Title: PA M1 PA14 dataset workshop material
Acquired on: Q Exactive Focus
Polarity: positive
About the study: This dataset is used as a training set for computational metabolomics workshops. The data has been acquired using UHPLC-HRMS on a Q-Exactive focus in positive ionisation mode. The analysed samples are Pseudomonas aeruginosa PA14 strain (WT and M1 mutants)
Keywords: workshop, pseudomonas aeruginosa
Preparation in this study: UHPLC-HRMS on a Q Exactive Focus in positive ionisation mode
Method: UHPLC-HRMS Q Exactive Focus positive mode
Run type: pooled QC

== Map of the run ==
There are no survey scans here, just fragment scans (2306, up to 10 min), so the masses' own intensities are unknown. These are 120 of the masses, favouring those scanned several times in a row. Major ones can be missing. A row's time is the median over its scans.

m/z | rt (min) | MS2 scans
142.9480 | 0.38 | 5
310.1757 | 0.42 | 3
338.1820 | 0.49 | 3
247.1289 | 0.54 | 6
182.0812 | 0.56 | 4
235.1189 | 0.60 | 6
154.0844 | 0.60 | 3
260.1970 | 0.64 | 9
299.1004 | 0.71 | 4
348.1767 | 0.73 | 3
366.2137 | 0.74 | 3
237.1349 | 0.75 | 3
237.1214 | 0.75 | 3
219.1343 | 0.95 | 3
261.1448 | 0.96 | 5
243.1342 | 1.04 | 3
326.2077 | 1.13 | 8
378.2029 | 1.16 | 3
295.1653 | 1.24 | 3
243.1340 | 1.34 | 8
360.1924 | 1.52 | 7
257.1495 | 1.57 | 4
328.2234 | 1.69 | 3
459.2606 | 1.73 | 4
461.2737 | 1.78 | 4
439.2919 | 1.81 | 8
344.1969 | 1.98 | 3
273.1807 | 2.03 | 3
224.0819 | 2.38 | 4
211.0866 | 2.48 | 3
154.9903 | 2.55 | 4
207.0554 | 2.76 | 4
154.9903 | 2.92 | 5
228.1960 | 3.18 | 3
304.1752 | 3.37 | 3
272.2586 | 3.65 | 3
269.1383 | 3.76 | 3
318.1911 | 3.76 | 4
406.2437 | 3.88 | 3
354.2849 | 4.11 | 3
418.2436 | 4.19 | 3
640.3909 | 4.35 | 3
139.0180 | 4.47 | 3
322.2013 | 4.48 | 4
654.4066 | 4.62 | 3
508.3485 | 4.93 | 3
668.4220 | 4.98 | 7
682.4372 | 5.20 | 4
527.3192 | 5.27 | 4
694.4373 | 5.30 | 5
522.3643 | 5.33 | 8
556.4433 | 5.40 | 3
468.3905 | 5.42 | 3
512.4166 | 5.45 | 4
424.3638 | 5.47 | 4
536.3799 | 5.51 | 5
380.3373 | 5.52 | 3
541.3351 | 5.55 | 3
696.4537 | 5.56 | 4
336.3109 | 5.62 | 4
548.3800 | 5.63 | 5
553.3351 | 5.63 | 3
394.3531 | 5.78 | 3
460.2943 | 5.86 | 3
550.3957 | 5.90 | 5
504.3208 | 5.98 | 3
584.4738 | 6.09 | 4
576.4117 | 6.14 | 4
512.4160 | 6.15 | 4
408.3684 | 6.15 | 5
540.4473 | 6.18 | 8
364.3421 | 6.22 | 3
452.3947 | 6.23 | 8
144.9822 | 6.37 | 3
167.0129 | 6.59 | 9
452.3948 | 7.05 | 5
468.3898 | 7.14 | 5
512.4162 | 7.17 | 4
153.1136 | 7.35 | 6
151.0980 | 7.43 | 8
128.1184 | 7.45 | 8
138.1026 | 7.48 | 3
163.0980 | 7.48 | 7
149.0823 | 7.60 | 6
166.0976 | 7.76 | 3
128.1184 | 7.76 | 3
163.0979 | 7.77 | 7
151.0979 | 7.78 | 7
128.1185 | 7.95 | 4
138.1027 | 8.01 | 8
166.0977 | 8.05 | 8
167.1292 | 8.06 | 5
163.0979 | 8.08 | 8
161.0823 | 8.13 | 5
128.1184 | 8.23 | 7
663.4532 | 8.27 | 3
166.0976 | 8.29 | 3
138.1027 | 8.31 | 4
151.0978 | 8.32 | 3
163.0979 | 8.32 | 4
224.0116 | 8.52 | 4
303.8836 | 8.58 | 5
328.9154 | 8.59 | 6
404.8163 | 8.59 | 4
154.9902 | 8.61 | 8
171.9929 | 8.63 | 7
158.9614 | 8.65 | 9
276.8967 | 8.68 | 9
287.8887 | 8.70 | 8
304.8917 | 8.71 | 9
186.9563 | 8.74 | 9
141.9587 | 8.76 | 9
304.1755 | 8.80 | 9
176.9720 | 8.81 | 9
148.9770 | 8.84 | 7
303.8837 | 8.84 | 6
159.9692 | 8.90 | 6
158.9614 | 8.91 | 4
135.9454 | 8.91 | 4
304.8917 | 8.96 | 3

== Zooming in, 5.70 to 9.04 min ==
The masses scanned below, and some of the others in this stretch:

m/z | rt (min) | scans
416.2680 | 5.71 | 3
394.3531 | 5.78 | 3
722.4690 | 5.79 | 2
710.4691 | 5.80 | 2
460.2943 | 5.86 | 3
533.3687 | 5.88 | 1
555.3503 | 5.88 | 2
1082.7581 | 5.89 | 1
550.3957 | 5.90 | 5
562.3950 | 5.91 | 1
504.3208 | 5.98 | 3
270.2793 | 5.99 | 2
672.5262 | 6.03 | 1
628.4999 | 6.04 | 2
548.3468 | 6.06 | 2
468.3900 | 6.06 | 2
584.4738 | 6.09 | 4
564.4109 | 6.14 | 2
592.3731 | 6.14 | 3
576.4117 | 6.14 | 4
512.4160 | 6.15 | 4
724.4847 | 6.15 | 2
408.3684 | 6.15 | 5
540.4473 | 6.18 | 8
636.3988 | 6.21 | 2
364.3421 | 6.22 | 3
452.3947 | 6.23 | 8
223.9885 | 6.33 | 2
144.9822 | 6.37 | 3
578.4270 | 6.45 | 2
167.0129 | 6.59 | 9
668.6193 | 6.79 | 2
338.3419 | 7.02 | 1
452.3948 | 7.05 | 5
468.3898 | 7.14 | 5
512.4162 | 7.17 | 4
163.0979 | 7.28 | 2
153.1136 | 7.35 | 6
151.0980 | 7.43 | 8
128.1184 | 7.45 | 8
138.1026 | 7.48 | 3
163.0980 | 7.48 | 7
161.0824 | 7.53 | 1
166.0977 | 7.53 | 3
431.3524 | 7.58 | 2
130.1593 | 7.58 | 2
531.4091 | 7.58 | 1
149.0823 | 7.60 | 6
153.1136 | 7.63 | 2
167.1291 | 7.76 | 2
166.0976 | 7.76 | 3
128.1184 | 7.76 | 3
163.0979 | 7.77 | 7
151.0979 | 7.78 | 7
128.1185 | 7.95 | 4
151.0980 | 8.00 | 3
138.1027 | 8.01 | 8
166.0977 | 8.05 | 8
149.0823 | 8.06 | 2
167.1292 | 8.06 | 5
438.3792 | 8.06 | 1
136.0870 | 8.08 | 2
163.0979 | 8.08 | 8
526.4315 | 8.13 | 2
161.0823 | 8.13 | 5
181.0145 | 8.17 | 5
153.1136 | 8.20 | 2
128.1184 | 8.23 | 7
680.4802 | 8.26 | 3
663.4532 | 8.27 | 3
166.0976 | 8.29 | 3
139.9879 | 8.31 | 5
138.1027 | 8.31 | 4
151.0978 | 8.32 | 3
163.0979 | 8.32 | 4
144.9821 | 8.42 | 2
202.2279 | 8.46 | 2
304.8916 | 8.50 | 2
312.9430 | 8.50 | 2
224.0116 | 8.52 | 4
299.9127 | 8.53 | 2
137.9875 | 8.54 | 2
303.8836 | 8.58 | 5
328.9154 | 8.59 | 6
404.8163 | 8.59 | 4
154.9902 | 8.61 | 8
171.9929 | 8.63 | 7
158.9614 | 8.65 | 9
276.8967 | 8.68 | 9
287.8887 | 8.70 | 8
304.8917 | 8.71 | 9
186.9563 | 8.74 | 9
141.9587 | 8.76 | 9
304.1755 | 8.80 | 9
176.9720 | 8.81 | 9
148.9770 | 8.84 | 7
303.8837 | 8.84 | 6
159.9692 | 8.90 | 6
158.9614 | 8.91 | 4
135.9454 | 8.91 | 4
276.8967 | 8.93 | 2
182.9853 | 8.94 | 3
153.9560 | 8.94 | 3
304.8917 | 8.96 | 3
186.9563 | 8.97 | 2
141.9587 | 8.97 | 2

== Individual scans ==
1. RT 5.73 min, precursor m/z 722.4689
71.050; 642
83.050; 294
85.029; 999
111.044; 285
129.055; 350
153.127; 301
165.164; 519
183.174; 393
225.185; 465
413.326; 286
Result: C36H68NO13+; most likely C36H64O13 as [M+NH4]+. No structure assigned.
Fragment ions: 71.050 C4H7O+ | 83.050 C5H7O+ | 85.029 C4H5O2+ | 111.044 C6H7O2+ | 129.055 C6H9O3+ | 153.127 C10H17O+ | 165.164 C12H21+ | 183.174 C12H23O+ | 225.185 C14H25O2+ | 413.326 C24H45O5+

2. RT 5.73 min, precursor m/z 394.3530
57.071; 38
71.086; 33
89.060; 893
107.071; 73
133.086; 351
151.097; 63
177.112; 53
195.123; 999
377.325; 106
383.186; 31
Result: C21H48NO5+; most likely C21H44O5 as [M+NH4]+. No structure assigned. Class: Organooxygen compounds.
Fragment ions: 107.071 C4H11O3+ | 151.097 C6H15O4+ | 195.123 C8H19O5+ (loss of C13H29N)

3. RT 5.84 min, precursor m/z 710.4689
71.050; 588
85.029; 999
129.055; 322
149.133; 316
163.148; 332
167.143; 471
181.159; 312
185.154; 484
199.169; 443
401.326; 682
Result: C35H68NO13+; most likely C35H64O13 as [M+NH4]+. No structure assigned.
Fragment ions: 71.050 C4H7O+ | 85.029 C4H5O2+ | 129.055 C6H9O3+ | 149.133 C11H17+ | 163.148 C12H19+ | 167.143 C11H19O+ | 181.159 C12H21O+ | 185.154 C11H21O2+ | 199.169 C12H23O2+ | 401.326 C23H45O5+
Ranked candidates for C35H64O13 [M+NH4]+: CCCCCCCCCC(CC(=O)O)OC(=O)CC(CCCCCCCC)OC1OC(C)C(O)C(O)C1OC1OC(C)C(O)C(O)C1O (in silico): 0.08 | CCCCCCCCCC(CC(=O)OC(CCCCCCCC)CC(=O)O)OC1OC(C)C(O)C(O)C1OC1OC(C)C(O)C(O)C1O (in silico): 0.03 | something else: 0.89

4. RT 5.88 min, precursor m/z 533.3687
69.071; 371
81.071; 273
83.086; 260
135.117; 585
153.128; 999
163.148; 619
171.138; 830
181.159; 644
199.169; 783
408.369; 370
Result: [M+H]+ of C28H52O9; a weak lead is CCCCCCCCCC(CC(=O)OC(CCCCCCC)CC(=O)O)OC1OC(C)C(O)C(O)C1O or something close to it. Class: Fatty Acyls.
Fragment ions: 69.071 C5H9+ | 81.071 C6H9+ | 83.086 C6H11+ | 135.117 C10H15+ | 153.128 C10H17O+ | 163.148 C12H19+ | 171.138 C10H19O2+ | 181.159 C12H21O+ | 199.169 C12H23O2+
Ranked candidates for C28H52O9 [M+H]+: CCCCCCCCCC(CC(=O)OC(CCCCCCC)CC(=O)O)OC1OC(C)C(O)C(O)C1O: 0.10 | CCCCCCCCCC(CC(=O)O)OC(=O)CC(CCCCCCC)OC1OC(C)C(O)C(O)C1O: 0.04 | something else: 0.86

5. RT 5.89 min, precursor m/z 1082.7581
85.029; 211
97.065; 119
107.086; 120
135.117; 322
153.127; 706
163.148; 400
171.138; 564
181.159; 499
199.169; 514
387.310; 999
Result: Comes out with scan 4, and the two masses fit one molecule, C28H52O9, as [M+H]+ there and [2M+NH4]+ here. The ion is then C56H108NO18+.
Fragment ions: 85.029 C4H5O2+ | 97.065 C6H9O+ | 107.086 C8H11+ | 135.117 C10H15+ | 153.127 C10H17O+ | 163.148 C12H19+ | 171.138 C10H19O2+ | 181.159 C12H21O+ | 199.169 C12H23O2+ | 387.310 C22H43O5+

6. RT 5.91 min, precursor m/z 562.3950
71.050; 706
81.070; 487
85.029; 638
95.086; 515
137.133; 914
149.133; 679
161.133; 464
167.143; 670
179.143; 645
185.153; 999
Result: C29H56NO9+; most likely C29H52O9 as [M+NH4]+. No structure assigned.
Fragment ions: 71.050 C4H7O+ | 81.070 C6H9+ | 85.029 C4H5O2+ | 95.086 C7H11+ | 137.133 C10H17+ | 149.133 C11H17+ | 161.133 C12H17+ | 167.143 C11H19O+ | 179.143 C12H19O+ | 185.153 C11H21O2+

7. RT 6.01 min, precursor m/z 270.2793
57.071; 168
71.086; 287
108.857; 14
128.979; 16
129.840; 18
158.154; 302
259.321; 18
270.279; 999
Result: C17H36NO+; most likely C17H35NO as [M+H]+. No structure assigned.
Fragment ions: 57.071 C4H9+ | 71.086 C5H11+ (loss of C12H25NO) | 158.154 C9H20NO+ (loss of C8H16) | 270.279 C17H36NO+ (precursor)
Ranked candidates for C17H35NO [M+H]+: N,N-bis(2-ethylhexyl)formamide, CCCCC(CC)CN(C=O)CC(CC)CCCC: 0.28 | N,N-dioctylformamide, CCCCCCCCN(C=O)CCCCCCCC: 0.06 | N-octylnonanamide, CCCCCCCCNC(=O)CCCCCCCC: 0.04 | something else: 0.62

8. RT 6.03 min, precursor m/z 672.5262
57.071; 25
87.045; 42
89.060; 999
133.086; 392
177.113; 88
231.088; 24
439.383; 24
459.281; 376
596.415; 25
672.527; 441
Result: C34H74NO11+; most likely C34H70O11 as [M+NH4]+. No structure assigned.
Fragment ions: 87.045 C4H7O2+ | 89.060 C4H9O2+ | 133.086 C6H13O3+ | 177.113 C8H17O4+ | 459.281 C20H43O11+ | 672.527 C34H74NO11+ (precursor)
Ranked candidates for C34H70O11 [M+NH4]+: CCCCCCCCCCCCCCOCCOCCOCCOCCOCCOCCOCCOCCOCCOCCO: 0.28 | CCCCCCCCCCCCC(C)OCCOCCOCCOCCOCCOCCOCCOCCOCCOCCO (in silico): 0.05 | something else: 0.67

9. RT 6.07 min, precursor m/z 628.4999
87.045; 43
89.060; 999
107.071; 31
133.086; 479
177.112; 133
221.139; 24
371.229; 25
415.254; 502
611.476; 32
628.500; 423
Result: C32H70NO10+; most likely C32H66O10 as [M+NH4]+. No structure assigned. Class: Organooxygen compounds.
Fragment ions: 87.045 C4H7O2+ | 89.060 C4H9O2+ | 133.086 C6H13O3+ | 177.112 C8H17O4+ | 415.254 C18H39O10+ | 628.500 C32H70NO10+ (precursor)
Ranked candidates for C32H66O10 [M+NH4]+: CCCCCCCCCCCCCCOCCOCCOCCOCCOCCOCCOCCOCCOCCO: 0.50 | something else: 0.50

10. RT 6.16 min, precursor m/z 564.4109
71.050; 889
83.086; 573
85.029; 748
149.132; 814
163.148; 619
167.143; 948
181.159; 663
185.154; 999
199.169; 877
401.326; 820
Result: C29H58NO9+; most likely C29H54O9 as [M+NH4]+. No structure assigned. Class: Fatty Acyls.
Fragment ions: 71.050 C4H7O+ | 83.086 C6H11+ | 85.029 C4H5O2+ | 149.132 C11H17+ | 163.148 C12H19+ | 167.143 C11H19O+ | 181.159 C12H21O+ | 185.154 C11H21O2+ | 199.169 C12H23O2+ | 401.326 C23H45O5+ (loss of C6H13NO4)
Ranked candidates for C29H54O9 [M+NH4]+: CCCCCCCCCC(CC(=O)OC(CCCCCCCC)CC(=O)O)OC1OC(C)C(O)C(O)C1O (in silico): 0.07 | CCCCCCCCCC(CC(=O)O)OC(=O)CC(CCCCCCCC)OC1OC(C)C(O)C(O)C1O (in silico): 0.06 | something else: 0.87

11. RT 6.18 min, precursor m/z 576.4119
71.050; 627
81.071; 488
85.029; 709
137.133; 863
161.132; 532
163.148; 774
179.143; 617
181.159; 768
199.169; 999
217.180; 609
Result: C30H58NO9+; most likely C30H54O9 as [M+NH4]+. No structure assigned. Class: Fatty Acyls.
Fragment ions: 71.050 C4H7O+ | 81.071 C6H9+ | 85.029 C4H5O2+ | 137.133 C10H17+ | 161.132 C12H17+ | 163.148 C12H19+ | 179.143 C12H19O+ | 181.159 C12H21O+ | 199.169 C12H23O2+ | 217.180 C12H25O3+

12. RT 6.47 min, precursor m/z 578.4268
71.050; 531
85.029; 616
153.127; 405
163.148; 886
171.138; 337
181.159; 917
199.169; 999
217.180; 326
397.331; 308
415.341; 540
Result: C30H60NO9+; most likely C30H56O9 as [M+NH4]+. No structure assigned. Class: Fatty Acyls.
Fragment ions: 71.050 C4H7O+ | 85.029 C4H5O2+ | 153.127 C10H17O+ | 163.148 C12H19+ | 171.138 C10H19O2+ | 181.159 C12H21O+ | 199.169 C12H23O2+ | 217.180 C12H25O3+ | 397.331 C24H45O4+ (loss of C6H15NO5) | 415.341 C24H47O5+ (loss of C6H13NO4)
Ranked candidates for C30H56O9 [M+NH4]+: CCCCCCCCCC(CC(=O)O)OC(=O)CC(CCCCCCCCC)OC1OC(C)C(O)C(O)C1O: 0.27 | something else: 0.73

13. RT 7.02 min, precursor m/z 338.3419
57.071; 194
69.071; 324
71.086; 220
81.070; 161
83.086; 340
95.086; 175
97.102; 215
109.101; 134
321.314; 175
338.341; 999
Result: C22H43NO, seen as [M+H]+: FA 22:1 amide. The chain is known only by its carbons and double bonds.
Fragment ions: 57.071 C4H9+ | 69.071 C5H9+ | 71.086 C5H11+ | 81.070 C6H9+ | 83.086 C6H11+ | 95.086 C7H11+ | 97.102 C7H13+ | 109.101 C8H13+ | 338.341 C22H44NO+ (precursor)

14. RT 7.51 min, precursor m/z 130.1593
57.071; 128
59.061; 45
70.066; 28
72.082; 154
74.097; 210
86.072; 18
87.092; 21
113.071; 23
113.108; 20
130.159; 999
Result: Composition C8H20N+; not identified further. Class: Organonitrogen compounds.
Fragment ions: 57.071 C4H9+ (loss of C4H11N) | 72.082 C4H10N+ (loss of C4H10) | 74.097 C4H12N+ (loss of C4H8) | 130.159 C8H20N+ (precursor)

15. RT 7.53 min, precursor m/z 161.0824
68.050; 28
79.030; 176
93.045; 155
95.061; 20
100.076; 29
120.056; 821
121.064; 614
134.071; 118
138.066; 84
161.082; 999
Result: Composition C8H9N4+; not identified further.
Fragment ions: 79.030 C4H3N2+ (loss of C4H6N2) | 93.045 C5H5N2+ (loss of C3H4N2) | 120.056 C6H6N3+ (loss of C2H3N) | 121.064 C6H7N3+• | 134.071 C7H8N3+ (loss of HCN) | 161.082 C8H9N4+ (precursor)

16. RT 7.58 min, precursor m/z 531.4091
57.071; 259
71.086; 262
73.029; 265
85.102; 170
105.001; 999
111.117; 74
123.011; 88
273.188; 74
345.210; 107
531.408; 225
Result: C30H58O5S, [M+H]+: CCCCCCCCCCCCOC(=O)CCSCCC(=O)OCCCCCCC(O)CCCCC or an isomer (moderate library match). Chain, branch and double-bond positions are not determined.
Fragment ions: 71.086 C5H11+ | 73.029 C3H5O2+ | 85.102 C6H13+ | 105.001 C3H5O2S+ | 111.117 C8H15+ | 123.011 C3H7O3S+ | 273.188 C15H29O2S+ | 345.210 C18H33O4S+ (loss of C12H26O) | 531.408 C30H59O5S+ (precursor)

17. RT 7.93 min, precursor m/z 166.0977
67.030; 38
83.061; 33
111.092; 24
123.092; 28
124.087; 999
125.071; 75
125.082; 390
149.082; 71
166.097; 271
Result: C8H12N3O+; most likely C8H11N3O as [M+H]+. No structure assigned.
Fragment ions: 124.087 C6H10N3+ (loss of C2H2O) | 125.071 C6H9N2O+ (loss of C2H3N) | 166.097 C8H12N3O+ (precursor)
Ranked candidates for C8H11N3O [M+H]+: N-(2,5-dimethylpyrimidin-4-yl)acetamide, CC(=O)Nc1nc(C)ncc1C (in silico): 0.09 | CC(=O)Nc1cnc(C)nc1C (in silico): 0.04 | CC(=O)Nc1nc(C)cnc1C (in silico): 0.04 | something else: 0.83

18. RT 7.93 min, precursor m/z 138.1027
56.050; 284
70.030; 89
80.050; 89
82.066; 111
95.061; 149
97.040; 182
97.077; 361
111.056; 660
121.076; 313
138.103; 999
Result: Composition C7H12N3+; not identified further.
Fragment ions: 56.050 C3H6N+ (loss of C4H6N2) | 80.050 C5H6N+ (loss of C2H6N2) | 82.066 C5H8N+ (loss of C2H4N2) | 95.061 C5H7N2+ (loss of C2H5N) | 97.077 C5H9N2+ (loss of C2H3N) | 121.076 C7H9N2+ (loss of NH3) | 138.103 C7H12N3+ (precursor)

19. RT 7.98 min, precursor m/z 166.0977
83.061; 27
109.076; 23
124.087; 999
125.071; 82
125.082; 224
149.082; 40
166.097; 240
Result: C8H12N3O+; most likely C8H11N3O as [M+H]+. No structure assigned.
Fragment ions: 124.087 C6H10N3+ (loss of C2H2O) | 125.071 C6H9N2O+ (loss of C2H3N) | 166.097 C8H12N3O+ (precursor)
Ranked candidates for C8H11N3O [M+H]+: N-(2,5-dimethylpyrimidin-4-yl)acetamide, CC(=O)Nc1nc(C)ncc1C (in silico): 0.09 | CC(=O)Nc1cnc(C)nc1C (in silico): 0.04 | CC(=O)Nc1nc(C)cnc1C (in silico): 0.04 | something else: 0.83

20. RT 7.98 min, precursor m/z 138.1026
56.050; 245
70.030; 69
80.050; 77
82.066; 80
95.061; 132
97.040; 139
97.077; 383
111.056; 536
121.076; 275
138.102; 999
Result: Composition C7H12N3+; not identified further.
Fragment ions: 56.050 C3H6N+ (loss of C4H6N2) | 80.050 C5H6N+ (loss of C2H6N2) | 82.066 C5H8N+ (loss of C2H4N2) | 95.061 C5H7N2+ (loss of C2H5N) | 97.077 C5H9N2+ (loss of C2H3N) | 121.076 C7H9N2+ (loss of NH3) | 138.102 C7H12N3+ (precursor)

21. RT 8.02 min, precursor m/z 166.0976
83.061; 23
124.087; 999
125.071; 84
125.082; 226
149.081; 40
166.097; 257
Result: C8H12N3O+; most likely C8H11N3O as [M+H]+. No structure assigned.
Fragment ions: 124.087 C6H10N3+ (loss of C2H2O) | 125.071 C6H9N2O+ (loss of C2H3N) | 166.097 C8H12N3O+ (precursor)
Ranked candidates for C8H11N3O [M+H]+: N-(2,5-dimethylpyrimidin-4-yl)acetamide, CC(=O)Nc1nc(C)ncc1C (in silico): 0.09 | CC(=O)Nc1cnc(C)nc1C (in silico): 0.04 | CC(=O)Nc1nc(C)cnc1C (in silico): 0.04 | something else: 0.83

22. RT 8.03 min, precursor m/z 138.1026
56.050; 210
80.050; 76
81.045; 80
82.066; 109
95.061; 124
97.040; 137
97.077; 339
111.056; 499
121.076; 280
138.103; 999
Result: Composition C7H12N3+; not identified further.
Fragment ions: 56.050 C3H6N+ (loss of C4H6N2) | 80.050 C5H6N+ (loss of C2H6N2) | 81.045 C4H5N2+ (loss of C3H7N) | 82.066 C5H8N+ (loss of C2H4N2) | 95.061 C5H7N2+ (loss of C2H5N) | 97.077 C5H9N2+ (loss of C2H3N) | 121.076 C7H9N2+ (loss of NH3) | 138.103 C7H12N3+ (precursor)

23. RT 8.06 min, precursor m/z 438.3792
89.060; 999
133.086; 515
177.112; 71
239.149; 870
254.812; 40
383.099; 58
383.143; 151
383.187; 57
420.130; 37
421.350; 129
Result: C23H52NO6+; most likely C23H48O6 as [M+NH4]+. No structure assigned. Class: Organooxygen compounds.
Fragment ions: 239.149 C10H23O6+ (loss of C13H29N)
Ranked candidates for C23H48O6 [M+NH4]+: 2-[2-[2-[2-(2-tridecoxyethoxy)ethoxy]ethoxy]ethoxy]ethanol, CCCCCCCCCCCCCOCCOCCOCCOCCOCCO: 0.13 | CCCCCCCCCCCC(C)OCCOCCOCCOCCOCCO (in silico): 0.08 | CCCCCCCC(CCCCC)OCCOCCOCCOCCOCCO: 0.03 | something else: 0.76

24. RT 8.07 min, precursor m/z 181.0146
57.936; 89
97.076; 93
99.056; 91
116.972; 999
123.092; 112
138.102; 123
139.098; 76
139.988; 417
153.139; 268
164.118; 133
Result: Reads as inorganic or metal-containing ion.

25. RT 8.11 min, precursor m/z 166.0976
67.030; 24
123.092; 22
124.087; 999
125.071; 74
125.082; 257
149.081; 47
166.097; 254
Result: C8H12N3O+; most likely C8H11N3O as [M+H]+. No structure assigned.
Fragment ions: 124.087 C6H10N3+ (loss of C2H2O) | 125.071 C6H9N2O+ (loss of C2H3N) | 166.097 C8H12N3O+ (precursor)
Ranked candidates for C8H11N3O [M+H]+: N-(2,5-dimethylpyrimidin-4-yl)acetamide, CC(=O)Nc1nc(C)ncc1C (in silico): 0.09 | CC(=O)Nc1cnc(C)nc1C (in silico): 0.04 | CC(=O)Nc1nc(C)cnc1C (in silico): 0.04 | something else: 0.83

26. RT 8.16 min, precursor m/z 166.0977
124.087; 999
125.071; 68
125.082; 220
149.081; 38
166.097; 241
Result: C8H12N3O+; most likely C8H11N3O as [M+H]+. No structure assigned.
Fragment ions: 124.087 C6H10N3+ (loss of C2H2O) | 125.071 C6H9N2O+ (loss of C2H3N) | 166.097 C8H12N3O+ (precursor)
Ranked candidates for C8H11N3O [M+H]+: N-(2,5-dimethylpyrimidin-4-yl)acetamide, CC(=O)Nc1nc(C)ncc1C (in silico): 0.09 | CC(=O)Nc1cnc(C)nc1C (in silico): 0.04 | CC(=O)Nc1nc(C)cnc1C (in silico): 0.04 | something else: 0.83

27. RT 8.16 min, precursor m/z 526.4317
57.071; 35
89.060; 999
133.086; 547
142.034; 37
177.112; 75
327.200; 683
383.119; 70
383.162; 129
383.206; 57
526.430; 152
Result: C27H60NO8+; most likely C27H56O8 as [M+NH4]+. No structure assigned. A better scan would help confirm this.

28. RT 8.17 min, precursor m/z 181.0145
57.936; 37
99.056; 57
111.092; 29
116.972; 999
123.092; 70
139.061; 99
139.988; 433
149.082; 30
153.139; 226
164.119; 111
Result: Reads as inorganic or metal-containing ion.

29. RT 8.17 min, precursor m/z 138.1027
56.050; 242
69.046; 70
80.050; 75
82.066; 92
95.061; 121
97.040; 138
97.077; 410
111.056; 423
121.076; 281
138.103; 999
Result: Composition C7H12N3+; not identified further.
Fragment ions: 56.050 C3H6N+ (loss of C4H6N2) | 69.046 C3H5N2+ (loss of C4H7N) | 80.050 C5H6N+ (loss of C2H6N2) | 82.066 C5H8N+ (loss of C2H4N2) | 95.061 C5H7N2+ (loss of C2H5N) | 97.077 C5H9N2+ (loss of C2H3N) | 121.076 C7H9N2+ (loss of NH3) | 138.103 C7H12N3+ (precursor)

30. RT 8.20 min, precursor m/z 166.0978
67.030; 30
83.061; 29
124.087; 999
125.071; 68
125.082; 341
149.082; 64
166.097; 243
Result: C8H12N3O+; most likely C8H11N3O as [M+H]+. No structure assigned.
Fragment ions: 124.087 C6H10N3+ (loss of C2H2O) | 125.071 C6H9N2O+ (loss of C2H3N) | 166.097 C8H12N3O+ (precursor)
Ranked candidates for C8H11N3O [M+H]+: N-(2,5-dimethylpyrimidin-4-yl)acetamide, CC(=O)Nc1nc(C)ncc1C (in silico): 0.09 | CC(=O)Nc1cnc(C)nc1C (in silico): 0.04 | CC(=O)Nc1nc(C)cnc1C (in silico): 0.04 | something else: 0.83

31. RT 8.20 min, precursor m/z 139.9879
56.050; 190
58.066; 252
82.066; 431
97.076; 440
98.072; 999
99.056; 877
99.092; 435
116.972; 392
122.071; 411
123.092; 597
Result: No confident match or formula.

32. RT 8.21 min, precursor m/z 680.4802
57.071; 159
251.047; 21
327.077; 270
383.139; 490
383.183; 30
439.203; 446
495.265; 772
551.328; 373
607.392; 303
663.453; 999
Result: Likely Tris(2,4-di-tert-butylphenyl)phosphate, CC(C)(C)c1ccc(OP(=O)(Oc2ccc(C(C)(C)C)cc2C(C)(C)C)Oc2ccc(C(C)(C)C)cc2C(C)(C)C)c(C(C)(C)C)c1 (C42H63O4P, [M+NH4]+). Class: Organic phosphoric acids and derivatives.
Fragment ions: 57.071 C4H9+ (*C(C)(C)C) | 439.203 C26H32O4P+ | 495.265 C30H40O4P+ (loss of C12H27N) | 551.328 C34H48O4P+ (loss of C8H19N) | 607.392 C38H56O4P+ (loss of C4H11N) | 663.453 C42H64O4P+ (loss of NH3)
Ranked candidates for C42H63O4P [M+NH4]+: Tris(2,4-di-tert-butylphenyl)phosphate, CC(C)(C)c1ccc(OP(=O)(Oc2ccc(C(C)(C)C)cc2C(C)(C)C)Oc2ccc(C(C)(C)C)cc2C(C)(C)C)c(C(C)(C)C)c1: 0.83 | something else: 0.17

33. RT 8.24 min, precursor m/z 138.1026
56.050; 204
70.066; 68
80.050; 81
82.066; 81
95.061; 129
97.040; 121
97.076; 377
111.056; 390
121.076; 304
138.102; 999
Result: Composition C7H12N3+; not identified further.
Fragment ions: 56.050 C3H6N+ (loss of C4H6N2) | 70.066 C4H8N+ (loss of C3H4N2) | 80.050 C5H6N+ (loss of C2H6N2) | 82.066 C5H8N+ (loss of C2H4N2) | 95.061 C5H7N2+ (loss of C2H5N) | 97.076 C5H9N2+ (loss of C2H3N) | 121.076 C7H9N2+ (loss of NH3) | 138.102 C7H12N3+ (precursor)

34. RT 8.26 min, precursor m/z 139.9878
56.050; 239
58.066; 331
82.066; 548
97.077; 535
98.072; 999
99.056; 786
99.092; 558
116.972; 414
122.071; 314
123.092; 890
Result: Reads as inorganic or metal-containing ion. A better scan would help confirm this.

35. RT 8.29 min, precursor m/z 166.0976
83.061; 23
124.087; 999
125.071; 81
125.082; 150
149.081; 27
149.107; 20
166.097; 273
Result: C8H12N3O+; most likely C8H11N3O as [M+H]+. No structure assigned.
Fragment ions: 124.087 C6H10N3+ (loss of C2H2O) | 125.071 C6H9N2O+ (loss of C2H3N) | 166.097 C8H12N3O+ (precursor)
Ranked candidates for C8H11N3O [M+H]+: N-(2,5-dimethylpyrimidin-4-yl)acetamide, CC(=O)Nc1nc(C)ncc1C (in silico): 0.09 | CC(=O)Nc1cnc(C)nc1C (in silico): 0.04 | CC(=O)Nc1nc(C)cnc1C (in silico): 0.04 | something else: 0.83

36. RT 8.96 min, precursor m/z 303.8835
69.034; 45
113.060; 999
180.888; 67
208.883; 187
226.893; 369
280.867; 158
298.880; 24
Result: Reads as inorganic or metal-containing ion.

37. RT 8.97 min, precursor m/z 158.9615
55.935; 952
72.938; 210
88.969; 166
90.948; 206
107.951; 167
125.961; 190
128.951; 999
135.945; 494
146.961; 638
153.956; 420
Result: Reads as salt cluster ion.

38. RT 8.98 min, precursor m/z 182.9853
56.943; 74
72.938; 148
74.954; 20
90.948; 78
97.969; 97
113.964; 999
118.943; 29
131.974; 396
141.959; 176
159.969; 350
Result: Reads as inorganic or metal-containing ion.

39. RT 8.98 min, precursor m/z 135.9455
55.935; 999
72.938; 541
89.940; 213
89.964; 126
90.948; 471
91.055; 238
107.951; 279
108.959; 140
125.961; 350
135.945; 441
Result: Reads as inorganic or metal-containing ion.

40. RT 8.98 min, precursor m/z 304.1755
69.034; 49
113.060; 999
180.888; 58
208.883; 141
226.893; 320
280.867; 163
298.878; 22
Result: Likely C=C(C)C(=O)OCCOCCOCCOC(=O)C(=C)C (C14H22O6, [M+NH4]+).
Fragment ions: 69.034 C4H5O+ (*C(=O)C(=C)C) | 113.060 C6H9O2+ (*CCOC(=O)C(=C)C)
Ranked candidates for C14H22O6 [M+NH4]+: C=C(C)C(=O)OCCOCCOCCOC(=O)C(=C)C: 0.74 | something else: 0.26

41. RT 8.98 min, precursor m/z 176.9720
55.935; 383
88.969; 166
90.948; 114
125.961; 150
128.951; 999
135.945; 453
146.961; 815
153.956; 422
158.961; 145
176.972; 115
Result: Reads as inorganic or metal-containing ion.

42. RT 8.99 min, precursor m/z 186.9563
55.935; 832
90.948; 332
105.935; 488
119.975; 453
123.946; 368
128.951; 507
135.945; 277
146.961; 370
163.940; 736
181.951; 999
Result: Reads as inorganic or metal-containing ion.

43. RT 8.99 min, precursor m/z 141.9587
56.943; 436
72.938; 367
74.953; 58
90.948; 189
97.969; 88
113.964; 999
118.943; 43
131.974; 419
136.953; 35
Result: Reads as inorganic or metal-containing ion.

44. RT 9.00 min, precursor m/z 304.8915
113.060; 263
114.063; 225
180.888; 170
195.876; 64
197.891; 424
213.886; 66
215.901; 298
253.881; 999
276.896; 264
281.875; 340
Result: Reads as inorganic or metal-containing ion.

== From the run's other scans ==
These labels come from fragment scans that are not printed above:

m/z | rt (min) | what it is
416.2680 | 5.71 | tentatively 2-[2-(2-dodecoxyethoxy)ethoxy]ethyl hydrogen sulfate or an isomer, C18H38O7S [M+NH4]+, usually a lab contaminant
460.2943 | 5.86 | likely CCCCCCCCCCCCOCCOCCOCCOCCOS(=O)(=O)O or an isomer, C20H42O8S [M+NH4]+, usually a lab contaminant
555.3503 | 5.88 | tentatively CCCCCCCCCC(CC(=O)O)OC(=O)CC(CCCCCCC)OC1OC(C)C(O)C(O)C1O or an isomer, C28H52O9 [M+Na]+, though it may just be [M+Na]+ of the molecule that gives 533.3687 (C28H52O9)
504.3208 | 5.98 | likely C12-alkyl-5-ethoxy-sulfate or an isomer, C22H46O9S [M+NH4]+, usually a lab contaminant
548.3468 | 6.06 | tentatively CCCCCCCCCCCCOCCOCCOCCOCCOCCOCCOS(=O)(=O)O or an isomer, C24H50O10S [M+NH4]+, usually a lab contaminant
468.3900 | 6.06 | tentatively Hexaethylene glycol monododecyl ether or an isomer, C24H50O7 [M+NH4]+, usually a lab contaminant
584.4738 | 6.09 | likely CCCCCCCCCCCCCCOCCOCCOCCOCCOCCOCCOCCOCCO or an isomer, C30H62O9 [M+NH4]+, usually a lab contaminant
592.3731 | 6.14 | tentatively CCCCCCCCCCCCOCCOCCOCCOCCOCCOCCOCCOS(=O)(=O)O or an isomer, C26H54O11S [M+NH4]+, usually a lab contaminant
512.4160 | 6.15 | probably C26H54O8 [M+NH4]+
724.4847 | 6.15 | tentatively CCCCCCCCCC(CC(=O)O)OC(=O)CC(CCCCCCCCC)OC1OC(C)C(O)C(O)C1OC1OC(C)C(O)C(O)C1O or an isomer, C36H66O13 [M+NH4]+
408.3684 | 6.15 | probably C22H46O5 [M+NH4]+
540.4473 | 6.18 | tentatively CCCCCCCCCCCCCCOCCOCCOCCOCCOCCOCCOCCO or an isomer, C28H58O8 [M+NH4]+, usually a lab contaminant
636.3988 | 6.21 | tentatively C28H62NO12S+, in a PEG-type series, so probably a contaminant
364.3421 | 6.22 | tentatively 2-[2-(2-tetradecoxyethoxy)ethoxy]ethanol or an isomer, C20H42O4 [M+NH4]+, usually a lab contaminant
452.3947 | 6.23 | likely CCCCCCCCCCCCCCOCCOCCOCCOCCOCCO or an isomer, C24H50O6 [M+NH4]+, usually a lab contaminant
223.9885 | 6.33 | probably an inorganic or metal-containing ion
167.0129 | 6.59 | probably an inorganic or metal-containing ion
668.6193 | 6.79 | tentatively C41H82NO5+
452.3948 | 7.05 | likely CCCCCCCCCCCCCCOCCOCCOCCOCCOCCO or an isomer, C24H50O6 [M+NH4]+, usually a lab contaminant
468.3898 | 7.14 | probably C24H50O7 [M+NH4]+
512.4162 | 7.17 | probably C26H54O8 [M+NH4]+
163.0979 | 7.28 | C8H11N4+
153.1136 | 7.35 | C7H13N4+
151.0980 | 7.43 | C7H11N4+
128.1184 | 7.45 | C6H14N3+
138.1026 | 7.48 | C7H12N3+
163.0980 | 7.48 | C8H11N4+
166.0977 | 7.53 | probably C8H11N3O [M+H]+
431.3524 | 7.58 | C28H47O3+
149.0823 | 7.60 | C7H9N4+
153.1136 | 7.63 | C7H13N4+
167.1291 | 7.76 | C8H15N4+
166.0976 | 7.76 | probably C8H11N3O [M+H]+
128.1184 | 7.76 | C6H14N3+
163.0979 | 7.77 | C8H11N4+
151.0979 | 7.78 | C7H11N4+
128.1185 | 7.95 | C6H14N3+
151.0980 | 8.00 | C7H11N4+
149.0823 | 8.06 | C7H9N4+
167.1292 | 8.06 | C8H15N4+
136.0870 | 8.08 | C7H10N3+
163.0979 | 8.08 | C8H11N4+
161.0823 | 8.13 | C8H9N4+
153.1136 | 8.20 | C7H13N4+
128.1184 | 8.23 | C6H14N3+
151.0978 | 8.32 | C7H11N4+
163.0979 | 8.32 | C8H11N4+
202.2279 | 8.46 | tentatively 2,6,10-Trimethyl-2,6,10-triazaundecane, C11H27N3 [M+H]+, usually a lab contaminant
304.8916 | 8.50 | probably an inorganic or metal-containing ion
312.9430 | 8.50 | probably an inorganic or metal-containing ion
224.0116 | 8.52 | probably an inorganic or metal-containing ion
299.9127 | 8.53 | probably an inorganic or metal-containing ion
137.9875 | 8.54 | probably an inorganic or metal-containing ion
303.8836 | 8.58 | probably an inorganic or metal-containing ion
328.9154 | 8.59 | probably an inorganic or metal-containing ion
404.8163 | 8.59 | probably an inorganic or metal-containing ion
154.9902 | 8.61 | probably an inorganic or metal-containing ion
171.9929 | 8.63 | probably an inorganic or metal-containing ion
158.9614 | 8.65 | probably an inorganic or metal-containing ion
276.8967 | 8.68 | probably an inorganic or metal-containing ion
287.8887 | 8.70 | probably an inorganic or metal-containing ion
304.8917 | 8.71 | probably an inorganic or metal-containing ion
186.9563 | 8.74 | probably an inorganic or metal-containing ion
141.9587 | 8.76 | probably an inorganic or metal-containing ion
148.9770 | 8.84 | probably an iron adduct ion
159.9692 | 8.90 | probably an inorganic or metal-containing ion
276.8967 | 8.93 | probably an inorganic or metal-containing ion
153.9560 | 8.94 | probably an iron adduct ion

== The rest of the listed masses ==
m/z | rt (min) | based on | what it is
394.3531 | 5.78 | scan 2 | probably C21H44O5 [M+NH4]+
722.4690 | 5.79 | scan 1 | probably C36H64O13 [M+NH4]+
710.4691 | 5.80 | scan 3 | probably C35H64O13 [M+NH4]+
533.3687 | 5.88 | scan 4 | tentatively CCCCCCCCCC(CC(=O)OC(CCCCCCC)CC(=O)O)OC1OC(C)C(O)C(O)C1O or an isomer, C28H52O9 [M+H]+
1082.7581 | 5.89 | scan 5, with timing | probably [2M+NH4]+ of the molecule that gives 533.3687 (C28H52O9)
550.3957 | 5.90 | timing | probably [M+NH4]+ of the molecule that gives 533.3687 (C28H52O9)
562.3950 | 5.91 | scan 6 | probably C29H52O9 [M+NH4]+
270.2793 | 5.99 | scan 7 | probably C17H35NO [M+H]+
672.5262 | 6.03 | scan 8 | probably C34H70O11 [M+NH4]+
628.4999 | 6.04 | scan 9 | probably C32H66O10 [M+NH4]+
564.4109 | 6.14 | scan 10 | probably C29H54O9 [M+NH4]+
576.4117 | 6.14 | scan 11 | probably C30H54O9 [M+NH4]+
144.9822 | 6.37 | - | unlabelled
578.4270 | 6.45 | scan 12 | probably C30H56O9 [M+NH4]+
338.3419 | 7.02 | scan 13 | putatively FA 22:1 amide, C22H43NO [M+H]+, usually a lab contaminant
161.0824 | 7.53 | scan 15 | C8H9N4+
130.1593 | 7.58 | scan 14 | C8H20N+
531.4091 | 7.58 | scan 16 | tentatively CCCCCCCCCCCCOC(=O)CCSCCC(=O)OCCCCCCC(O)CCCCC or an isomer, C30H58O5S [M+H]+, usually a lab contaminant
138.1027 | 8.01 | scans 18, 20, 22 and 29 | C7H12N3+
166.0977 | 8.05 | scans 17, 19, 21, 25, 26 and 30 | probably C8H11N3O [M+H]+
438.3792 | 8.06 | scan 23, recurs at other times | probably C23H48O6 [M+NH4]+ (perhaps background, or a peak's tail)
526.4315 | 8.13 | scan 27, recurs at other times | probably C27H56O8 [M+NH4]+ (perhaps background, or a peak's tail)
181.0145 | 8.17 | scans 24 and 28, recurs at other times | probably an inorganic or metal-containing ion (perhaps background, or a peak's tail)
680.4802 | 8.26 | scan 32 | likely Tris(2,4-di-tert-butylphenyl)phosphate, C42H63O4P [M+NH4]+, usually a lab contaminant
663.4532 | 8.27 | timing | probably [M+H]+ of the molecule that gives 680.4802 (likely Tris(2,4-di-tert-butylphenyl)phosphate), usually a lab contaminant
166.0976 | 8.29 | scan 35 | probably C8H11N3O [M+H]+
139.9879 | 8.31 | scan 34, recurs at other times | probably an inorganic or metal-containing ion (perhaps background, or a peak's tail)
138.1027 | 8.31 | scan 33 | C7H12N3+
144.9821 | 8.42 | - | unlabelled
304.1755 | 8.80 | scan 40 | likely C=C(C)C(=O)OCCOCCOCCOC(=O)C(=C)C, C14H22O6 [M+NH4]+, usually a lab contaminant
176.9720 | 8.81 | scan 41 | probably an inorganic or metal-containing ion
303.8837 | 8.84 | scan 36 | probably an inorganic or metal-containing ion
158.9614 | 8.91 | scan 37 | probably a salt cluster ion
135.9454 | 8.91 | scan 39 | probably an inorganic or metal-containing ion
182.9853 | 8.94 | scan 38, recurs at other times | probably an inorganic or metal-containing ion (perhaps background, or a peak's tail)
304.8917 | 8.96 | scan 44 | probably an inorganic or metal-containing ion
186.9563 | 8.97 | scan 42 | probably an inorganic or metal-containing ion
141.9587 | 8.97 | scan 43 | probably an inorganic or metal-containing ion

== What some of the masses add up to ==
- At 5.88 min, 3 masses probably come from one molecule, tentatively CCCCCCCCCC(CC(=O)OC(CCCCCCC)CC(=O)O)OC1OC(C)C(O)C(O)C1O or an isomer (C28H52O9): 533.3687 [M+H]+, 550.3957 [M+NH4]+ and 1082.7581 [2M+NH4]+.
- At 8.26 min, 2 masses probably come from one molecule, likely Tris(2,4-di-tert-butylphenyl)phosphate (C42H63O4P), usually a lab contaminant: 680.4802 [M+NH4]+ and 663.4532 [M+H]+.